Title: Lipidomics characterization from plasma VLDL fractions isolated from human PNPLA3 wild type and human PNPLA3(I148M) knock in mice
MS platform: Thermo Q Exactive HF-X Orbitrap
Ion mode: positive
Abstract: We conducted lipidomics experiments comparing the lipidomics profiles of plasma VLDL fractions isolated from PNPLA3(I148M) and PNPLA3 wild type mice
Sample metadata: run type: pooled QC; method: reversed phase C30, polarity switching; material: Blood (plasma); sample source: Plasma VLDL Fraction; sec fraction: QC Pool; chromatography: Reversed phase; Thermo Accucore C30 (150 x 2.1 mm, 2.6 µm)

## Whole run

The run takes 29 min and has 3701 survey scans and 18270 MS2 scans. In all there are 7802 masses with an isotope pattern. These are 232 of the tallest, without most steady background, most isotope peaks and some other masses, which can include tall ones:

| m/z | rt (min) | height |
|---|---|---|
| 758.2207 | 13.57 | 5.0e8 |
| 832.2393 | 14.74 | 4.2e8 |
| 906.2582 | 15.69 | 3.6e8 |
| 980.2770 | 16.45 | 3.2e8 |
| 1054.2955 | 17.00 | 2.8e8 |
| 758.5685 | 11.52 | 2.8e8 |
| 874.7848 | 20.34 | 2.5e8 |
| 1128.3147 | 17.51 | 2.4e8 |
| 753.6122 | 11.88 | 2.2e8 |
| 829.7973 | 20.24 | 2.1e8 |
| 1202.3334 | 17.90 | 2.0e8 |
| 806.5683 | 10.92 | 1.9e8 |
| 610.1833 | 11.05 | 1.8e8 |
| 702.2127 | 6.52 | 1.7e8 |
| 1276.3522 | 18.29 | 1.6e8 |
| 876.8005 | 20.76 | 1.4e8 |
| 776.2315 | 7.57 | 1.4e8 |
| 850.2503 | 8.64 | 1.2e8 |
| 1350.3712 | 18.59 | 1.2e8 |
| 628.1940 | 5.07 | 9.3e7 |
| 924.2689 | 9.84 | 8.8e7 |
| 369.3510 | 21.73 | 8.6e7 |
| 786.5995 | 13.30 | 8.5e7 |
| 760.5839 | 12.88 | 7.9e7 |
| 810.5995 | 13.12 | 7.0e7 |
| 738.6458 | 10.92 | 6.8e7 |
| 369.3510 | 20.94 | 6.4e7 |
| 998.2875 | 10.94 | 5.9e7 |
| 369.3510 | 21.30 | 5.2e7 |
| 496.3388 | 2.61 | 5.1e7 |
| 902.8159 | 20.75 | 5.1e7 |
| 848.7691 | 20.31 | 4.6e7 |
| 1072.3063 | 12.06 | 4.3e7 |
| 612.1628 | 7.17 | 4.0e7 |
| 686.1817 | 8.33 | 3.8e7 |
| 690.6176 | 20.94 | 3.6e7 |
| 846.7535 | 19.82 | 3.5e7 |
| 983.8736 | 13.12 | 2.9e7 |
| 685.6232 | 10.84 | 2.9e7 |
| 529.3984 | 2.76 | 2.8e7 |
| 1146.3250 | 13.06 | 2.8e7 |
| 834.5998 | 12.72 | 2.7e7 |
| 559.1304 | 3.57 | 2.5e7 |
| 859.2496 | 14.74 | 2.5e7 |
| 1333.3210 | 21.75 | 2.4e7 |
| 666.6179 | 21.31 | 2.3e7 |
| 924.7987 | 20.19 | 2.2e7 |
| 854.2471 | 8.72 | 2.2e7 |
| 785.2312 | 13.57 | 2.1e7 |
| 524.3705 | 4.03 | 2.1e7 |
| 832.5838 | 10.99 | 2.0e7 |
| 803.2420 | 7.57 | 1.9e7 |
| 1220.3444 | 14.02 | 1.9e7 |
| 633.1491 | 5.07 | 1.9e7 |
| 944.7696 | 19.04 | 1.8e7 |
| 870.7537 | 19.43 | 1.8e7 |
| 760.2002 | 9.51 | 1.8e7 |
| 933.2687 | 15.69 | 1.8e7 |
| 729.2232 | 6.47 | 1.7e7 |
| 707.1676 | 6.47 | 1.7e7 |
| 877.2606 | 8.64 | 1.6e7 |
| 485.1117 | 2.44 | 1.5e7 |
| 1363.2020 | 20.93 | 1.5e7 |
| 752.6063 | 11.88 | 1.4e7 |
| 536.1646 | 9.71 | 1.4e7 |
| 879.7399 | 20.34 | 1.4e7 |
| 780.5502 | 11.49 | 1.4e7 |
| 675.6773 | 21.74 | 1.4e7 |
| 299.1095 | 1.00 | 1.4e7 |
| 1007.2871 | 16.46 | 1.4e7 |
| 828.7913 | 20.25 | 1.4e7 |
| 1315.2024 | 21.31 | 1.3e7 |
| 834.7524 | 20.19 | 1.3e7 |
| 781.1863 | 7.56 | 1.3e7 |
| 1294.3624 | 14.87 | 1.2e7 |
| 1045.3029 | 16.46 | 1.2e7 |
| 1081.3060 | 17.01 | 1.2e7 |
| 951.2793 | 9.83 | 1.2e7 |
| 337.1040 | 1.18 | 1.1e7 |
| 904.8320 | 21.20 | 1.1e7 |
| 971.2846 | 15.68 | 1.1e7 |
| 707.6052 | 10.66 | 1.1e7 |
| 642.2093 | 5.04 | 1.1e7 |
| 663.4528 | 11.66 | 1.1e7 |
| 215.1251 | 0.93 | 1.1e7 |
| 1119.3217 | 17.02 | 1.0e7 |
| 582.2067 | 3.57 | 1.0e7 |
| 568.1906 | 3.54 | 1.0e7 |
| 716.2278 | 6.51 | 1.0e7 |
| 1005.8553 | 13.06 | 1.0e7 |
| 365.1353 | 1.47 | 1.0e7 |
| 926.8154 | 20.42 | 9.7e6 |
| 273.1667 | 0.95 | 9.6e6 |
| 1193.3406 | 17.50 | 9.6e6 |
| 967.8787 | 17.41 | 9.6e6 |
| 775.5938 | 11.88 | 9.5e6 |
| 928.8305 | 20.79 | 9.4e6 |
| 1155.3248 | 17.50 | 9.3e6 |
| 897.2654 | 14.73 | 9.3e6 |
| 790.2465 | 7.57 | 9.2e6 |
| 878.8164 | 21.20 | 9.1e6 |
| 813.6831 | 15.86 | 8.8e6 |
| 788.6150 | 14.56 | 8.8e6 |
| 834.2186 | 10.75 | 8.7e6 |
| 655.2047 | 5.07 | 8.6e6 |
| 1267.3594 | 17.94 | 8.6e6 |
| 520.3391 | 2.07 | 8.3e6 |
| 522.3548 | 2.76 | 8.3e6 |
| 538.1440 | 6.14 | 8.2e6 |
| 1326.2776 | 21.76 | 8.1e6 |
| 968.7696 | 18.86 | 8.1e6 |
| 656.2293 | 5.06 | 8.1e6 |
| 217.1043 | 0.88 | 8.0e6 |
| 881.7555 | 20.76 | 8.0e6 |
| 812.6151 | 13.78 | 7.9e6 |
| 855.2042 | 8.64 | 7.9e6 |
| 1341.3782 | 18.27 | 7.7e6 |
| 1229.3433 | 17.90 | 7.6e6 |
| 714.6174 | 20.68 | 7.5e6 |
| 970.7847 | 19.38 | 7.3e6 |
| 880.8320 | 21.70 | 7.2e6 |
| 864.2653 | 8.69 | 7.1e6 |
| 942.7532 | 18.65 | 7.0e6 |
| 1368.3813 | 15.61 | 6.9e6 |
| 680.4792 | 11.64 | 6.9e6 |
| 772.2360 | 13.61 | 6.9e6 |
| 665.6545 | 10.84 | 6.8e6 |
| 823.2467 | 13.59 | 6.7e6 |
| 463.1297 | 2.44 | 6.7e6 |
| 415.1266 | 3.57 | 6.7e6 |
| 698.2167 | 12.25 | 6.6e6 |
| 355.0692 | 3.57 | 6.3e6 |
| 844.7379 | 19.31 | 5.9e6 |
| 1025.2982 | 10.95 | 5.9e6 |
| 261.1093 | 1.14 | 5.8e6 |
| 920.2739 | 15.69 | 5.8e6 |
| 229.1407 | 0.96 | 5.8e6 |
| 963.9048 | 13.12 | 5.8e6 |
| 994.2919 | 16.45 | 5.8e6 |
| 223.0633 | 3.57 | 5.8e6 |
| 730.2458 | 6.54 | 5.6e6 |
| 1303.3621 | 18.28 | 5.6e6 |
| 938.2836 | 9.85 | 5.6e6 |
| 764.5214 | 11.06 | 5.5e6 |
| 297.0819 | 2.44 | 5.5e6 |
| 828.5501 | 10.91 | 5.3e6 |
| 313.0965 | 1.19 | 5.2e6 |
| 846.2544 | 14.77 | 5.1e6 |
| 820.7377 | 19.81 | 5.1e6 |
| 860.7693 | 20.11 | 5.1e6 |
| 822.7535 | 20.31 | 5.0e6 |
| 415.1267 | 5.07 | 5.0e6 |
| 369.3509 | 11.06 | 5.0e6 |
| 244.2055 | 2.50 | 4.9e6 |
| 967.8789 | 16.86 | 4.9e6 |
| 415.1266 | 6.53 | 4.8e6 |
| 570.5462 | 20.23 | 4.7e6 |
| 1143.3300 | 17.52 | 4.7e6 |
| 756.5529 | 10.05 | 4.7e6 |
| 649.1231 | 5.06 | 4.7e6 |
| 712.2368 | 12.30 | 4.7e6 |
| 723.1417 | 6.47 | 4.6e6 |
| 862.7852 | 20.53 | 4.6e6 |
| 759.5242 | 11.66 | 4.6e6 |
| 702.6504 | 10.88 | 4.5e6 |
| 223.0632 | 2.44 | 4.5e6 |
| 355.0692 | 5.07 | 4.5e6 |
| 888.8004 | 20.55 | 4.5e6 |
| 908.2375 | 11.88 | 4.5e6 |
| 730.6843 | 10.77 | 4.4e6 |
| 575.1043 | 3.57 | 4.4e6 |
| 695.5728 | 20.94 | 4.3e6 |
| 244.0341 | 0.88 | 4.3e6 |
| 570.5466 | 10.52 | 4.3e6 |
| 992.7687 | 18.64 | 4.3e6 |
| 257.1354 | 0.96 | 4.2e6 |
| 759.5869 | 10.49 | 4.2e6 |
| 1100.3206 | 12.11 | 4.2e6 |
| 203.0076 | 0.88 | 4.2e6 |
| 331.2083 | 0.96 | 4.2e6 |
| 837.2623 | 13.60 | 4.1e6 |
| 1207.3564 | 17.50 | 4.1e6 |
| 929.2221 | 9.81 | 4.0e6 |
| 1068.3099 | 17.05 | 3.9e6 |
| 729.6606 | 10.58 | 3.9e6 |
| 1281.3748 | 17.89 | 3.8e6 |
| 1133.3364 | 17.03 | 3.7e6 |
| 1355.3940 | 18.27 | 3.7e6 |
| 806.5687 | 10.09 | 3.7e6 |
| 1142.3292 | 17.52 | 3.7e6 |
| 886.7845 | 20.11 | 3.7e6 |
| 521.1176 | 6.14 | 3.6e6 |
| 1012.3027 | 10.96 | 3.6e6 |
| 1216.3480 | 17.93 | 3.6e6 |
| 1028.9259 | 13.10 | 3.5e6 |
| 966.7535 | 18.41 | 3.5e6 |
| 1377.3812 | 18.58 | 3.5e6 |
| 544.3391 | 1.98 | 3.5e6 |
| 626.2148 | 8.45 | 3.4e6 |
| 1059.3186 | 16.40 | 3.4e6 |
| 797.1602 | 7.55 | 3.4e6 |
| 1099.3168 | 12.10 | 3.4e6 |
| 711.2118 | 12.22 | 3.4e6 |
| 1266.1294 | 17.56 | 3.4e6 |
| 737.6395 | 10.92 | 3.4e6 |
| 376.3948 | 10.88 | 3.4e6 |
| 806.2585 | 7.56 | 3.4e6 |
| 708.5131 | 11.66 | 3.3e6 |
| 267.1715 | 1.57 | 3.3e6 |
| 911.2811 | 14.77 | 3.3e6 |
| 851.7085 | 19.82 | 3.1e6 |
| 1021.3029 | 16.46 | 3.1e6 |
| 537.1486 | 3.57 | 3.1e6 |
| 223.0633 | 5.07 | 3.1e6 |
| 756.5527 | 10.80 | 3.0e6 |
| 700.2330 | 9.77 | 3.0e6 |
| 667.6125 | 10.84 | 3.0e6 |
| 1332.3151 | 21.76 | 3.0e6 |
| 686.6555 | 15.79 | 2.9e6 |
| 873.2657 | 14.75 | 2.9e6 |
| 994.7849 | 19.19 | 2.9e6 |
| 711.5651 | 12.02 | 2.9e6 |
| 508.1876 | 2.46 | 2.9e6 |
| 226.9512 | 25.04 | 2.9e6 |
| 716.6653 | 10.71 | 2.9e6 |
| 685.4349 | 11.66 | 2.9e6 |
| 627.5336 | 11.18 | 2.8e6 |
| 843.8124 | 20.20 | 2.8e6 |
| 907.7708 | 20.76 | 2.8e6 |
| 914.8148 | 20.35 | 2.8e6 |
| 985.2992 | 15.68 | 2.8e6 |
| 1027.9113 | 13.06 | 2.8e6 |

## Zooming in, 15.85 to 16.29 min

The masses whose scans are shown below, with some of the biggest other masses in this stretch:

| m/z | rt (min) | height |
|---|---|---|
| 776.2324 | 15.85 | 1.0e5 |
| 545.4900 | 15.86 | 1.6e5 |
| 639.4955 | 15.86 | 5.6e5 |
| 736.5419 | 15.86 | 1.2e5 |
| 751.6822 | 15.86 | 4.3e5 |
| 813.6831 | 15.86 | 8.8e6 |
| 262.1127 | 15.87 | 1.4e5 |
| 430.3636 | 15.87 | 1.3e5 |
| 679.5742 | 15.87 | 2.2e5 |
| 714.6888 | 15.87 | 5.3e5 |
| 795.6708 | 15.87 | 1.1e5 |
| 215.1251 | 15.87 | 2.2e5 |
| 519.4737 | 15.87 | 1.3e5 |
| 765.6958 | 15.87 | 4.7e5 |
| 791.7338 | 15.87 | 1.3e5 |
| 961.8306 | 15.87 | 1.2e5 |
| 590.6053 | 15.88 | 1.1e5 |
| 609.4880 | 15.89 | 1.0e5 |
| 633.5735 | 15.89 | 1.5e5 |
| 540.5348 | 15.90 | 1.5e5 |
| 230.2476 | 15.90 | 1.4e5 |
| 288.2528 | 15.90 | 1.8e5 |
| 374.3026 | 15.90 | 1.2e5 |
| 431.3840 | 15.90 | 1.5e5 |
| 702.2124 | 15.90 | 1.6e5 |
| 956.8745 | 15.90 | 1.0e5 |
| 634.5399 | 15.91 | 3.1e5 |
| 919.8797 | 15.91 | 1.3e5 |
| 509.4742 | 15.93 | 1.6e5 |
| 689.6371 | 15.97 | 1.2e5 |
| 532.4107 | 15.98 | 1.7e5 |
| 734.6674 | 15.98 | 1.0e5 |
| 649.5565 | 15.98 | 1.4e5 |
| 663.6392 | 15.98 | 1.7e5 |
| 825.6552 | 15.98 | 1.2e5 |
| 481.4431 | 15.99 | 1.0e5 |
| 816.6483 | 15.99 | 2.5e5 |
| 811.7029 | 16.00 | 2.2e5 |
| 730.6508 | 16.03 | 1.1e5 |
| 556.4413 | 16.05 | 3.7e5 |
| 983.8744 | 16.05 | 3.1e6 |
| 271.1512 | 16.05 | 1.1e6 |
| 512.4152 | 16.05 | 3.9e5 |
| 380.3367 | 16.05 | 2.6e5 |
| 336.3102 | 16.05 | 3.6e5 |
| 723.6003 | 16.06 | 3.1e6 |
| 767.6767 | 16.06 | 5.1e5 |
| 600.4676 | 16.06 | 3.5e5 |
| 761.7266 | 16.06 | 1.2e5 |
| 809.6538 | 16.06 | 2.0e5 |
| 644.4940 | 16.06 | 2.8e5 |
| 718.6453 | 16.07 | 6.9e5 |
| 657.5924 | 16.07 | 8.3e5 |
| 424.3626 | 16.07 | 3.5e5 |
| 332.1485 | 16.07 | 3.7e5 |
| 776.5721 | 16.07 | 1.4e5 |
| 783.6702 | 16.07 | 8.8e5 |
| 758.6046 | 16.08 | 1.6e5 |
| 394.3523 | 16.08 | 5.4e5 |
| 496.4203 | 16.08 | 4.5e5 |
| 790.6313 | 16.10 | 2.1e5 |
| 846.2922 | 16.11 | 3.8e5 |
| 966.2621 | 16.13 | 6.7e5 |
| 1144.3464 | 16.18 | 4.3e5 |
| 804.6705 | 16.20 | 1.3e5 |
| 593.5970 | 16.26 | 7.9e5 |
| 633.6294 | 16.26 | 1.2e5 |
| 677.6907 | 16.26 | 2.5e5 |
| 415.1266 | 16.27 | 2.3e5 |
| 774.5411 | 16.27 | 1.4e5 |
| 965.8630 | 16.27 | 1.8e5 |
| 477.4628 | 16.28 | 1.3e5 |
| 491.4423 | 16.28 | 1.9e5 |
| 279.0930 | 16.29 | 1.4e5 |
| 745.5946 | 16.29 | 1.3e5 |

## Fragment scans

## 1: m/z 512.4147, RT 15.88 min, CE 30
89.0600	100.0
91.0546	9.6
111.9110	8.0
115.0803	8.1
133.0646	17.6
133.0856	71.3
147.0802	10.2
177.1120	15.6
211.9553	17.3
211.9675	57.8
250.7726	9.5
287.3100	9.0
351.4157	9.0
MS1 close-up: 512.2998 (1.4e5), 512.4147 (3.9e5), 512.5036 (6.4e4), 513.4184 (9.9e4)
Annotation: Tentative composition C26H58NO8+. This spectrum alone may not be enough to confirm it.
Peak formulas, by exact mass:
177.1120 C8H17O4+
147.0802 C10H11O+
133.0856 C6H13O3+
133.0646 C9H9O+
91.0546 C7H7+
89.0600 C4H9O2+
Ranked candidates for C26H54O8 [M+NH4]+:
Dodecylheptaglycol, CCCCCCCCCCCCOCCOCCOCCOCCOCCOCCOCCO 0.45
something else 0.55

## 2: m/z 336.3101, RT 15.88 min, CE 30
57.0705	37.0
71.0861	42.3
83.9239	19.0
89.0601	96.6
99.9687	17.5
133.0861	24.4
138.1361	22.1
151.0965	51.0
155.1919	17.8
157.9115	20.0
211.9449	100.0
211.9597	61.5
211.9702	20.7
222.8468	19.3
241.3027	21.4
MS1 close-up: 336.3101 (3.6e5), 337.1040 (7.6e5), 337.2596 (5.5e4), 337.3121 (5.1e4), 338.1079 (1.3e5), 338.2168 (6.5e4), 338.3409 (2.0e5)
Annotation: Tentative composition C18H42NO4+. Much of the strong signal is not assigned to this ion.

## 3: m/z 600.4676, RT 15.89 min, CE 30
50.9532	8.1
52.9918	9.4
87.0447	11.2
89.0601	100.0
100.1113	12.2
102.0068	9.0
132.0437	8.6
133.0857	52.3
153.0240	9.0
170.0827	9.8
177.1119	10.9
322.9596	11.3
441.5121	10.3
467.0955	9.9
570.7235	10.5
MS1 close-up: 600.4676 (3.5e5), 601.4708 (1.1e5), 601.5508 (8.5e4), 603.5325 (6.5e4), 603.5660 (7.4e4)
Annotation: Likely Polidocanol, CCCCCCCCCCCCOCCOCCOCCOCCOCCOCCOCCOCCOCCO or a close isomer (C30H62O10, [M+NH4]+). Likely class: Organooxygen compounds. A better scan would help confirm this.
Peak formulas, by exact mass:
177.1119 C8H17O4+
133.0857 C6H13O3+
89.0601 C4H9O2+
87.0447 C4H7O2+

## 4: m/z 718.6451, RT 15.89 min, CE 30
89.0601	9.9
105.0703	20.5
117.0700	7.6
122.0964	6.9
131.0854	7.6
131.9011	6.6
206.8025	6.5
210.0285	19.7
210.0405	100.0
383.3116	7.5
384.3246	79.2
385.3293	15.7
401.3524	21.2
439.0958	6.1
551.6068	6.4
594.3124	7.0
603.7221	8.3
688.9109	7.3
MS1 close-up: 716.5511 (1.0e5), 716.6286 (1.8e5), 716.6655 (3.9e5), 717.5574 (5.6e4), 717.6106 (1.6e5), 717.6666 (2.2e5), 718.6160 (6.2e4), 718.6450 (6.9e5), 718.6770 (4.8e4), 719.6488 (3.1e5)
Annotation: Low-mass fragments fit 131.0854 C10H11+, 122.0964 C8H12N+, 117.0700 C9H9+, 105.0703 C8H9+, 89.0601 C4H9O2+. Formula: undetermined. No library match.

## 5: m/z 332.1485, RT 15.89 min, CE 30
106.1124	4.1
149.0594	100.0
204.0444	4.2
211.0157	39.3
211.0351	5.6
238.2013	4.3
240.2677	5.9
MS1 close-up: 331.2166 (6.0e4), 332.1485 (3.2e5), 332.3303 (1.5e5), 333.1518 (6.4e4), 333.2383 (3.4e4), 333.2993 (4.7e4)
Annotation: Tentative composition C18H22NO5+.
Peak formulas, by exact mass:
149.0594 C9H9O2+ loss of C9H13NO3

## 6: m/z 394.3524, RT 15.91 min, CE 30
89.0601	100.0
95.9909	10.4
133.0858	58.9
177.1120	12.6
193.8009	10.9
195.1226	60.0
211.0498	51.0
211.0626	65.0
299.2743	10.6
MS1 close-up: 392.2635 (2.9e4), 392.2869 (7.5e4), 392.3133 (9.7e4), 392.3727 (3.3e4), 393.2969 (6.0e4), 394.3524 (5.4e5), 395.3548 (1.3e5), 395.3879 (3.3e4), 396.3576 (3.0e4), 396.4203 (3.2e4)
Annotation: Ion C21H48NO5+, likely [M+NH4]+ of C21H44O5; structure open. Likely class: Organooxygen compounds.
Peak formulas, by exact mass:
195.1226 C8H19O5+ loss of C13H29N
Ranked candidates for C21H44O5 [M+NH4]+:
2-[2-[2-(2-tridecoxyethoxy)ethoxy]ethoxy]ethanol, CCCCCCCCCCCCCOCCOCCOCCOCCO 0.08
2-[2-[2-(2-tridecan-7-yloxyethoxy)ethoxy]ethoxy]ethanol, CCCCCCC(CCCCCC)OCCOCCOCCOCCO 0.06
CCCCCCCCCCCC(C)OCCOCCOCCOCCO (in silico) 0.04
something else 0.82

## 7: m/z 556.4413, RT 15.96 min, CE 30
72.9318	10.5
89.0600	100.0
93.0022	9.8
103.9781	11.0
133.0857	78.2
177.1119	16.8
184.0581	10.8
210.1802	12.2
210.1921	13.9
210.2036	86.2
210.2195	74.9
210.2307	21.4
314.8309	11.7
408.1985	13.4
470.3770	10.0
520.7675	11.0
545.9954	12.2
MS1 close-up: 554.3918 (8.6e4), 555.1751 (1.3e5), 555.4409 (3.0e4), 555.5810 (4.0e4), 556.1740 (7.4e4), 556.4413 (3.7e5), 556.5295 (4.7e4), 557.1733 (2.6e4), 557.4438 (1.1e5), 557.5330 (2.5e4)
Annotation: Ion formula C28H62NO9+; adduct and structure open. A better scan would help confirm this.

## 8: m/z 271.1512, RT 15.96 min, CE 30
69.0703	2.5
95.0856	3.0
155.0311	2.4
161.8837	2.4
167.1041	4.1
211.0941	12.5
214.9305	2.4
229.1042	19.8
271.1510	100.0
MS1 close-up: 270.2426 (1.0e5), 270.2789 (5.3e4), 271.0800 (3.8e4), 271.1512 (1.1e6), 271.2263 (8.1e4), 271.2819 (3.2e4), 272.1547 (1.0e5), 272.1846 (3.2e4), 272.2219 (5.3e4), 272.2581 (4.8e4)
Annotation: Neutral losses: C3H6 to 229.1042. Low-mass fragments fit 95.0856 C7H11+, 69.0703 C5H9+. Candidate ion formulas, none certain: C12H24NaO5+, score 0.15. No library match.

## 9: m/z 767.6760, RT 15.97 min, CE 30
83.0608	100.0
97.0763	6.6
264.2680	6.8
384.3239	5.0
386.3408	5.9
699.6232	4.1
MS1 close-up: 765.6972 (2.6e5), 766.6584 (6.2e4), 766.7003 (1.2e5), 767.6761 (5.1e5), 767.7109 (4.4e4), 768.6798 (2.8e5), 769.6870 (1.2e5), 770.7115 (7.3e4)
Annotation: Low-mass fragments fit 97.0763 C5H9N2+, 83.0608 C4H7N2+. Formula: undetermined. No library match.

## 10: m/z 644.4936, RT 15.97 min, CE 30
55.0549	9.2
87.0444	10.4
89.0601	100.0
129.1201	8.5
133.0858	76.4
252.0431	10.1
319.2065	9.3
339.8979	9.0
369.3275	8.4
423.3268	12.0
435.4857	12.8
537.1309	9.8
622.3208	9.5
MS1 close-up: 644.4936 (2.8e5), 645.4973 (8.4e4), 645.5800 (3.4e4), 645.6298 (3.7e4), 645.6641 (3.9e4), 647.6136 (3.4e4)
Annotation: Tentative composition C32H70NO11+.
Peak formulas, by exact mass:
319.2065 C23H27O+
133.0858 C6H13O3+
89.0601 C4H9O2+
87.0444 C4H7O2+
55.0549 C4H7+
Ranked candidates for C32H66O11 [M+NH4]+:
CCCCCCCCCCCCOCCOCCOCCOCCOCCOCCOCCOCCOCCOCCO 0.10
something else 0.90

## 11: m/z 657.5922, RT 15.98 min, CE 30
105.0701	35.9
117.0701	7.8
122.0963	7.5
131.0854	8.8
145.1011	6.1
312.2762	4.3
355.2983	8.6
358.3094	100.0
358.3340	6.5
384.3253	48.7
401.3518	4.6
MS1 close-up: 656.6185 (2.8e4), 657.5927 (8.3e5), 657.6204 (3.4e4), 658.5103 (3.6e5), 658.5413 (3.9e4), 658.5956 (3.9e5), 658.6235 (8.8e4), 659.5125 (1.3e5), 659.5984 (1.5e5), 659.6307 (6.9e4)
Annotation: Tentative composition C42H77N2O3+.

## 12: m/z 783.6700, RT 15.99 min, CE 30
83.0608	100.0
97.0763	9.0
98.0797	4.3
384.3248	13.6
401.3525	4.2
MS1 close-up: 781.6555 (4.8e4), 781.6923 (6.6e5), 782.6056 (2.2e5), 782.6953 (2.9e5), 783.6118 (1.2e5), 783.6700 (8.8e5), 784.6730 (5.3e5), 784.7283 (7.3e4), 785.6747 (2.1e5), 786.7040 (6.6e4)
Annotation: Low-mass fragments fit 97.0763 C5H9N2+, 83.0608 C4H7N2+. Formula: undetermined. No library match.

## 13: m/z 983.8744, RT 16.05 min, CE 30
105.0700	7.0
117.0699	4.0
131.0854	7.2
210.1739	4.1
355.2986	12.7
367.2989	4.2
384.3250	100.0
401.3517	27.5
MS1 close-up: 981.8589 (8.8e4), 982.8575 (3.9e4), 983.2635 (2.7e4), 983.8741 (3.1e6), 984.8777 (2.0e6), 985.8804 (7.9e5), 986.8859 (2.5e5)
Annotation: Low-mass fragments fit 131.0854 C10H11+, 105.0700 C8H9+. Formula: undetermined. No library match.

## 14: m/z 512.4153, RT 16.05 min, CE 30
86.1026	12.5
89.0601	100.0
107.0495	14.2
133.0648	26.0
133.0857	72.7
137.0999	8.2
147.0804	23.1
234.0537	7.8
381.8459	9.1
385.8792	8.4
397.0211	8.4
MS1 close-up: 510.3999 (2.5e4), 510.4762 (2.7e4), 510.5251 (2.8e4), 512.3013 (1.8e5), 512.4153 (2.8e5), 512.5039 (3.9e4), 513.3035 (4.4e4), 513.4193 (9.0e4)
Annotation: Tentative composition C26H58NO8+. This spectrum alone may not be enough to confirm it.
Peak formulas, by exact mass:
147.0804 C10H11O+
133.0857 C6H13O3+
133.0648 C9H9O+
107.0495 C7H7O+
89.0601 C4H9O2+
Ranked candidates for C26H54O8 [M+NH4]+:
Dodecylheptaglycol, CCCCCCCCCCCCOCCOCCOCCOCCOCCOCCOCCO 0.45
something else 0.55

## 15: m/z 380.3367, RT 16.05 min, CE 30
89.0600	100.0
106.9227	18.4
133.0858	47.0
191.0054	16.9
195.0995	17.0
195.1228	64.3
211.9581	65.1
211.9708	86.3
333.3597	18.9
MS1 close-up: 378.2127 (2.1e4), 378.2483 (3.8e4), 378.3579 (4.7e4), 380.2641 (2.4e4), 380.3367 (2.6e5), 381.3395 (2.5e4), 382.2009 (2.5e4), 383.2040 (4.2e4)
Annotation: Likely 3,6,9,12-Tetraoxatetracosan-1-ol, CCCCCCCCCCCCOCCOCCOCCOCCO or a close isomer (C20H42O5, [M+NH4]+). Much of the strong signal is not assigned to this ion.

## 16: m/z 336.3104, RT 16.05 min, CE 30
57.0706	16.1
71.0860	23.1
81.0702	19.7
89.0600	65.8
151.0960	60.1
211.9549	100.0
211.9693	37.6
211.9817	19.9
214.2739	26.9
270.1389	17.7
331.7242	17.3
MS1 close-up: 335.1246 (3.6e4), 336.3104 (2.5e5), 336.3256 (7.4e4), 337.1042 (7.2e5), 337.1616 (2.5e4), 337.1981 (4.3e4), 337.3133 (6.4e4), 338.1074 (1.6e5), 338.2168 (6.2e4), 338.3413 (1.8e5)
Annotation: Tentative composition C18H42NO4+. A better scan would help confirm this.

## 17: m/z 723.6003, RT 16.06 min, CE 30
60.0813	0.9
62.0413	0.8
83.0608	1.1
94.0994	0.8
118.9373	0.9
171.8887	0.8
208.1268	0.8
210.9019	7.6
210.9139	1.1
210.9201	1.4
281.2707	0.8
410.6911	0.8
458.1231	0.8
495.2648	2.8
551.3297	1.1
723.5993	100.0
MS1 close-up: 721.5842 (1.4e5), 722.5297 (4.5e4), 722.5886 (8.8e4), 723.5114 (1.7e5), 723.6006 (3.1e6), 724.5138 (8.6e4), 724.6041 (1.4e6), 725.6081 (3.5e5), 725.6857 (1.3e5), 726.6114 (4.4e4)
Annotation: Low-mass fragments fit 83.0608 C4H7N2+, 60.0813 C3H10N+. Formula: undetermined. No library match.

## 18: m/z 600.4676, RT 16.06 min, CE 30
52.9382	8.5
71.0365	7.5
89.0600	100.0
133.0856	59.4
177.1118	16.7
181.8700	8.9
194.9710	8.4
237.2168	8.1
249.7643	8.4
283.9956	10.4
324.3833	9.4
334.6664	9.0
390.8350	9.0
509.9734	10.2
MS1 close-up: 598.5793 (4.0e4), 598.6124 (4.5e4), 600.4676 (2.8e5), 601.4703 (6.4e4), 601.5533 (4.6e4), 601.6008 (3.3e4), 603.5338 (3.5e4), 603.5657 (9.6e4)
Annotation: Likely Polidocanol, CCCCCCCCCCCCOCCOCCOCCOCCOCCOCCOCCOCCOCCO or a close isomer (C30H62O10, [M+NH4]+).
Peak formulas, by exact mass:
177.1118 C8H17O4+
133.0856 C6H13O3+
89.0600 C4H9O2+

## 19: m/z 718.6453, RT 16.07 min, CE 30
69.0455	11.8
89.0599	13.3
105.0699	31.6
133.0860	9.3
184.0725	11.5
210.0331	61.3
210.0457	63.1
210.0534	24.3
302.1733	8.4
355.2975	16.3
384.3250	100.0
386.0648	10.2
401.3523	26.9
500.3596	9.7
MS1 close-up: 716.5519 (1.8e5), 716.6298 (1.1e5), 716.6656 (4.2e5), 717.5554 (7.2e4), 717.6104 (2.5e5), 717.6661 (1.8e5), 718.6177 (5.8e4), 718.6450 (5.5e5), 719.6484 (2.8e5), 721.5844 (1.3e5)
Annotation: Low-mass fragments fit 133.0860 C6H13O3+, 105.0699 C8H9+, 89.0599 C4H9O2+. Formula: undetermined. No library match.

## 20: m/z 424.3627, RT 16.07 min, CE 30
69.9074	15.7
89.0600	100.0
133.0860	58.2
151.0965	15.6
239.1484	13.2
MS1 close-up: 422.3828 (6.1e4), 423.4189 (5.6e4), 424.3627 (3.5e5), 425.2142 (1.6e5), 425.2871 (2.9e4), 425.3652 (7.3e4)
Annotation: Tentatively Laureth-5, CCCCCCCCCCCCOCCOCCOCCOCCOCCO or a related isomer (C22H46O6, [M+NH4]+).
Peak formulas, by exact mass:
239.1484 C10H23O6+ loss of C12H27N
151.0965 C6H15O4+

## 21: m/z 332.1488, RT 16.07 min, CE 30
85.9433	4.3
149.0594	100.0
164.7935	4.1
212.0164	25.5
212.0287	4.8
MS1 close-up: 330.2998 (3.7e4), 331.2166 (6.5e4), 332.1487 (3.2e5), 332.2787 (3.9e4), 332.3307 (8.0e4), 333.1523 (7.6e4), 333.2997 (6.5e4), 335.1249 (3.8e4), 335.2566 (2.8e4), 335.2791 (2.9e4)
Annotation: Tentative composition C18H22NO5+.
Peak formulas, by exact mass:
149.0594 C9H9O2+ loss of C9H13NO3

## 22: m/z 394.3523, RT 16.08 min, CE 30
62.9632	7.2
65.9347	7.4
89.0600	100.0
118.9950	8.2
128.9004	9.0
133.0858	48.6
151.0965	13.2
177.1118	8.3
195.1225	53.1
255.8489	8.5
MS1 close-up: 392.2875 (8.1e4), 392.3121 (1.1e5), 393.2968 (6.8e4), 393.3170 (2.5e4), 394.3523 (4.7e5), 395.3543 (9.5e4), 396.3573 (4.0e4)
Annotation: Ion C21H48NO5+, likely [M+NH4]+ of C21H44O5; structure open.
Peak formulas, by exact mass:
195.1225 C8H19O5+ loss of C13H29N
151.0965 C6H15O4+
Ranked candidates for C21H44O5 [M+NH4]+:
2-[2-[2-(2-tridecoxyethoxy)ethoxy]ethoxy]ethanol, CCCCCCCCCCCCCOCCOCCOCCOCCO 0.09
2-[2-[2-(2-tridecan-7-yloxyethoxy)ethoxy]ethoxy]ethanol, CCCCCCC(CCCCCC)OCCOCCOCCOCCO 0.06
CCCCCCCCCCCC(C)OCCOCCOCCOCCO (in silico) 0.04
something else 0.81

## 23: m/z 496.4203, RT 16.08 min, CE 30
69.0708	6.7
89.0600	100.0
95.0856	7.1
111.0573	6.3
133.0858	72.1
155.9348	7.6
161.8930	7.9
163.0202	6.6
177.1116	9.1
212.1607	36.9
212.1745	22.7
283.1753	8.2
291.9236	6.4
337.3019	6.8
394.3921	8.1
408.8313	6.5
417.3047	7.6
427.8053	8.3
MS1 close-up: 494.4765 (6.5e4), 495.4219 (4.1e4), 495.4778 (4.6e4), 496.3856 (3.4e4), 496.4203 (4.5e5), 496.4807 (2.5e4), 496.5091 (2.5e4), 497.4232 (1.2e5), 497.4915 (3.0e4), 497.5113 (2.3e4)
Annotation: Ion C26H58NO7+, likely [M+NH4]+ of C26H54O7; structure open. A better scan would help confirm this.
Peak formulas, by exact mass:
283.1753 C12H27O7+
95.0856 C7H11+
69.0708 C5H9+
Ranked candidates for C26H54O7 [M+NH4]+:
3,6,9,12,15,18-Hexaoxadotriacontan-1-ol, CCCCCCCCCCCCCCOCCOCCOCCOCCOCCOCCO 0.28
CCCCCCCCCCCCC(C)OCCOCCOCCOCCOCCOCCO (in silico) 0.05
something else 0.67

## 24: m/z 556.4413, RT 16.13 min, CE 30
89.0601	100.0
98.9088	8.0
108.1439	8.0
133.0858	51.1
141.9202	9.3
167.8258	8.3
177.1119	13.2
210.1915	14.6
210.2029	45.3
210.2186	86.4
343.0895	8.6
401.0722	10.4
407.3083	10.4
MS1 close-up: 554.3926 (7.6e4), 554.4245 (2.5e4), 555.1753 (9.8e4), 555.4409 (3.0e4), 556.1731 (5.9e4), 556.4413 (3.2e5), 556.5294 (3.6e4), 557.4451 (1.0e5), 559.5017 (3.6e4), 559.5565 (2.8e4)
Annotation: Tentative composition C28H62NO9+. This spectrum alone may not be enough to confirm it.

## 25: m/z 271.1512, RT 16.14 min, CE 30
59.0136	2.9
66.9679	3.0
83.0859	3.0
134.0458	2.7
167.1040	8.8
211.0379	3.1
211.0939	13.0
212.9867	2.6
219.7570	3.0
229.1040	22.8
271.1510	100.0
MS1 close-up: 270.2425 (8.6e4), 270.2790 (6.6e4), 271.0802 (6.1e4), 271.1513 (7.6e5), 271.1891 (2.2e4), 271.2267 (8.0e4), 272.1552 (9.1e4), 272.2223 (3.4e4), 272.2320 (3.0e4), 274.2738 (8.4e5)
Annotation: Neutral losses: C3H6 to 229.1040. Low-mass fragments fit 83.0859 C6H11+. Formula: undetermined. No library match.

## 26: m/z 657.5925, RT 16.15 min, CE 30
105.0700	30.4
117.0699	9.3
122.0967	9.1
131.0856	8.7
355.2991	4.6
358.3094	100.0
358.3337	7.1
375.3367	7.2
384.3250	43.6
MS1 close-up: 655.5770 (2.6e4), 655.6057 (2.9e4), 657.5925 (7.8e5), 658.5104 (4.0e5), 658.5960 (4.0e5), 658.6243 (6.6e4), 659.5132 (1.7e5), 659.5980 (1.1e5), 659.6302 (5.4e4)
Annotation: Tentative composition C42H77N2O3+.

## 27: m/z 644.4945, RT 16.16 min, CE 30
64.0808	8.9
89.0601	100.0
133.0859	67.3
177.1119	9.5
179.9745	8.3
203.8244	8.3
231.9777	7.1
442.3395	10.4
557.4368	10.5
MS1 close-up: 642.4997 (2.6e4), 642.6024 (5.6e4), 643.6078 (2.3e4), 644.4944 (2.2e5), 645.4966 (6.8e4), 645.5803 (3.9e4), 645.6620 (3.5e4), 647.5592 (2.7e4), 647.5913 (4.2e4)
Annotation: Ion C32H70NO11+, likely [M+NH4]+ of C32H66O11; structure open. Likely class: Organooxygen compounds.
Peak formulas, by exact mass:
177.1119 C8H17O4+
133.0859 C6H13O3+
89.0601 C4H9O2+
Ranked candidates for C32H66O11 [M+NH4]+:
CCCCCCCCCCCCOCCOCCOCCOCCOCCOCCOCCOCCOCCOCCO 0.20
CC(C)CC(C)CC(CC(C)C)OCCOCCOCCOCCOCCOCCOCCOCCOCCOCCO 0.06
CCCCCCCCCCC(C)OCCOCCOCCOCCOCCOCCOCCOCCOCCOCCO (in silico) 0.04
something else 0.70

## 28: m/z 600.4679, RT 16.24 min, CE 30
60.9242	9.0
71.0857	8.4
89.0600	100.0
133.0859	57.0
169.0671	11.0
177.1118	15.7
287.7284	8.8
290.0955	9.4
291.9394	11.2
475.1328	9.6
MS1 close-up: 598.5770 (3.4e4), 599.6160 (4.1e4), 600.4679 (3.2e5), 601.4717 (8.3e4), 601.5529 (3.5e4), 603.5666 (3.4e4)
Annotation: Polidocanol, CCCCCCCCCCCCOCCOCCOCCOCCOCCOCCOCCOCCOCCO or a close isomer (C30H62O10, [M+NH4]+). Likely class: Organooxygen compounds.
Peak formulas, by exact mass:
177.1118 C8H17O4+
133.0859 C6H13O3+
89.0600 C4H9O2+
71.0857 C5H11+

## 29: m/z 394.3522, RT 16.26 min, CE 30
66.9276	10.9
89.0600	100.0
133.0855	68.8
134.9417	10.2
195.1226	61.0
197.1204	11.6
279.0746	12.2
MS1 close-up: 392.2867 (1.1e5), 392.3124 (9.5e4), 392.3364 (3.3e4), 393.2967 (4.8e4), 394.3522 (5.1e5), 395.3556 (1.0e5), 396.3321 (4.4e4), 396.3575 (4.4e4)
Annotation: Ion C21H48NO5+, likely [M+NH4]+ of C21H44O5; structure open. Likely class: Organooxygen compounds.
Peak formulas, by exact mass:
195.1226 C8H19O5+ loss of C13H29N
Ranked candidates for C21H44O5 [M+NH4]+:
2-[2-[2-(2-tridecoxyethoxy)ethoxy]ethoxy]ethanol, CCCCCCCCCCCCCOCCOCCOCCOCCO 0.09
2-[2-[2-(2-tridecan-7-yloxyethoxy)ethoxy]ethoxy]ethanol, CCCCCCC(CCCCCC)OCCOCCOCCOCCO 0.06
CCCCCCCCCCCC(C)OCCOCCOCCOCCO (in silico) 0.04
something else 0.81

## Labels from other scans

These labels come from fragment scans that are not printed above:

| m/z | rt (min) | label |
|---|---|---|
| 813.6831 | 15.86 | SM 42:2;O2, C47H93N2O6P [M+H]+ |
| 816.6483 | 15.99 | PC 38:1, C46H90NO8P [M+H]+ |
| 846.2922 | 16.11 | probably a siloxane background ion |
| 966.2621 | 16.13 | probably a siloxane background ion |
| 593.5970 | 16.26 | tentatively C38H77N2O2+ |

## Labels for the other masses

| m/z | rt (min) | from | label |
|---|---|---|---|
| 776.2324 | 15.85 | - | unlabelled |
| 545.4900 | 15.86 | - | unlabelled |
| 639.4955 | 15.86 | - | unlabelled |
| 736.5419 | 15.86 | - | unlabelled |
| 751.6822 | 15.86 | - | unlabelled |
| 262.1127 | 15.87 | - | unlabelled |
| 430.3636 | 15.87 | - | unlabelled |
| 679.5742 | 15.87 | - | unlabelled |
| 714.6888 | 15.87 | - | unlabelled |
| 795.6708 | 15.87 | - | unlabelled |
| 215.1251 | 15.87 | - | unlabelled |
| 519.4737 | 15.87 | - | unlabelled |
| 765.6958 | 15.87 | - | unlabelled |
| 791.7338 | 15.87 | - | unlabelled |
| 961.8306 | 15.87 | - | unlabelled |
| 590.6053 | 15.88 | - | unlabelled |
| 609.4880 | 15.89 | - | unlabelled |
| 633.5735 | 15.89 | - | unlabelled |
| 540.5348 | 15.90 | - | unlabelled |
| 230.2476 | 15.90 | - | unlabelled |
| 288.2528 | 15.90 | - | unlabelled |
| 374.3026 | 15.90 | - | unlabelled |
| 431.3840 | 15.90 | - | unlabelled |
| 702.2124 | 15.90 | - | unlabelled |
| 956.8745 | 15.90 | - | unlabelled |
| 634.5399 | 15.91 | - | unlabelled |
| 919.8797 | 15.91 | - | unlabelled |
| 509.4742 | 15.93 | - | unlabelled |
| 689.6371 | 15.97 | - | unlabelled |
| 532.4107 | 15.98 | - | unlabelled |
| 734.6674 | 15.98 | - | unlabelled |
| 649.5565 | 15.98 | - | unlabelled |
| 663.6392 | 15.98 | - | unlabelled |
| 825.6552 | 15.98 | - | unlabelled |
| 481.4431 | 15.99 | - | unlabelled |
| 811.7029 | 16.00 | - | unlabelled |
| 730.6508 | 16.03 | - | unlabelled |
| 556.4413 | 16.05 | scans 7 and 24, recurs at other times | probably C28H62NO9+ (perhaps background, or a peak's tail) |
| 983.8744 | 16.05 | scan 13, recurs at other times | unlabelled (perhaps background, or a peak's tail) |
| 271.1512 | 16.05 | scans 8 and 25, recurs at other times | unlabelled (perhaps background, or a peak's tail) |
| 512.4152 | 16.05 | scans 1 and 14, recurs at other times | tentatively C26H58NO8+ (perhaps background, or a peak's tail) |
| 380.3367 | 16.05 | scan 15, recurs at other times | likely 3,6,9,12-Tetraoxatetracosan-1-ol or an isomer, C20H42O5 [M+NH4]+ (the spectrum may be mixed), usually a lab contaminant (perhaps background, or a peak's tail) |
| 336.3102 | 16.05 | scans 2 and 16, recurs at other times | tentatively C18H42NO4+ (the spectrum may be mixed) (perhaps background, or a peak's tail) |
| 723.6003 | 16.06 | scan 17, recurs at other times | unlabelled (perhaps background, or a peak's tail) |
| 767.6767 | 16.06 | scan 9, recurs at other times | unlabelled (perhaps background, or a peak's tail) |
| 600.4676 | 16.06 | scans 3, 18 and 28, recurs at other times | likely Polidocanol or an isomer, C30H62O10 [M+NH4]+, usually a lab contaminant (perhaps background, or a peak's tail) |
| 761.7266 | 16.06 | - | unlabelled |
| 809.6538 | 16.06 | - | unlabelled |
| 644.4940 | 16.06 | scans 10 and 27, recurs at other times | probably C32H66O11 [M+NH4]+ (perhaps background, or a peak's tail) |
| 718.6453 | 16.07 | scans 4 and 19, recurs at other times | unlabelled (perhaps background, or a peak's tail) |
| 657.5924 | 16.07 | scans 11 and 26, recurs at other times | tentatively C42H77N2O3+ (perhaps background, or a peak's tail) |
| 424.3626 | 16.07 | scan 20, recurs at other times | tentatively Laureth-5 or an isomer, C22H46O6 [M+NH4]+, usually a lab contaminant (perhaps background, or a peak's tail) |
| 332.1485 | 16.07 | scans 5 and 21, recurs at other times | tentatively C18H22NO5+ (perhaps background, or a peak's tail) |
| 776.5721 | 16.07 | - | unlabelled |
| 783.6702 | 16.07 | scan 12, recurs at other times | unlabelled (perhaps background, or a peak's tail) |
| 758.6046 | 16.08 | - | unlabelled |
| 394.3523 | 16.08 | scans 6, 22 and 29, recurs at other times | probably C21H44O5 [M+NH4]+ (perhaps background, or a peak's tail) |
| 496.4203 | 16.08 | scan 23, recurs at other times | probably C26H54O7 [M+NH4]+ (perhaps background, or a peak's tail) |
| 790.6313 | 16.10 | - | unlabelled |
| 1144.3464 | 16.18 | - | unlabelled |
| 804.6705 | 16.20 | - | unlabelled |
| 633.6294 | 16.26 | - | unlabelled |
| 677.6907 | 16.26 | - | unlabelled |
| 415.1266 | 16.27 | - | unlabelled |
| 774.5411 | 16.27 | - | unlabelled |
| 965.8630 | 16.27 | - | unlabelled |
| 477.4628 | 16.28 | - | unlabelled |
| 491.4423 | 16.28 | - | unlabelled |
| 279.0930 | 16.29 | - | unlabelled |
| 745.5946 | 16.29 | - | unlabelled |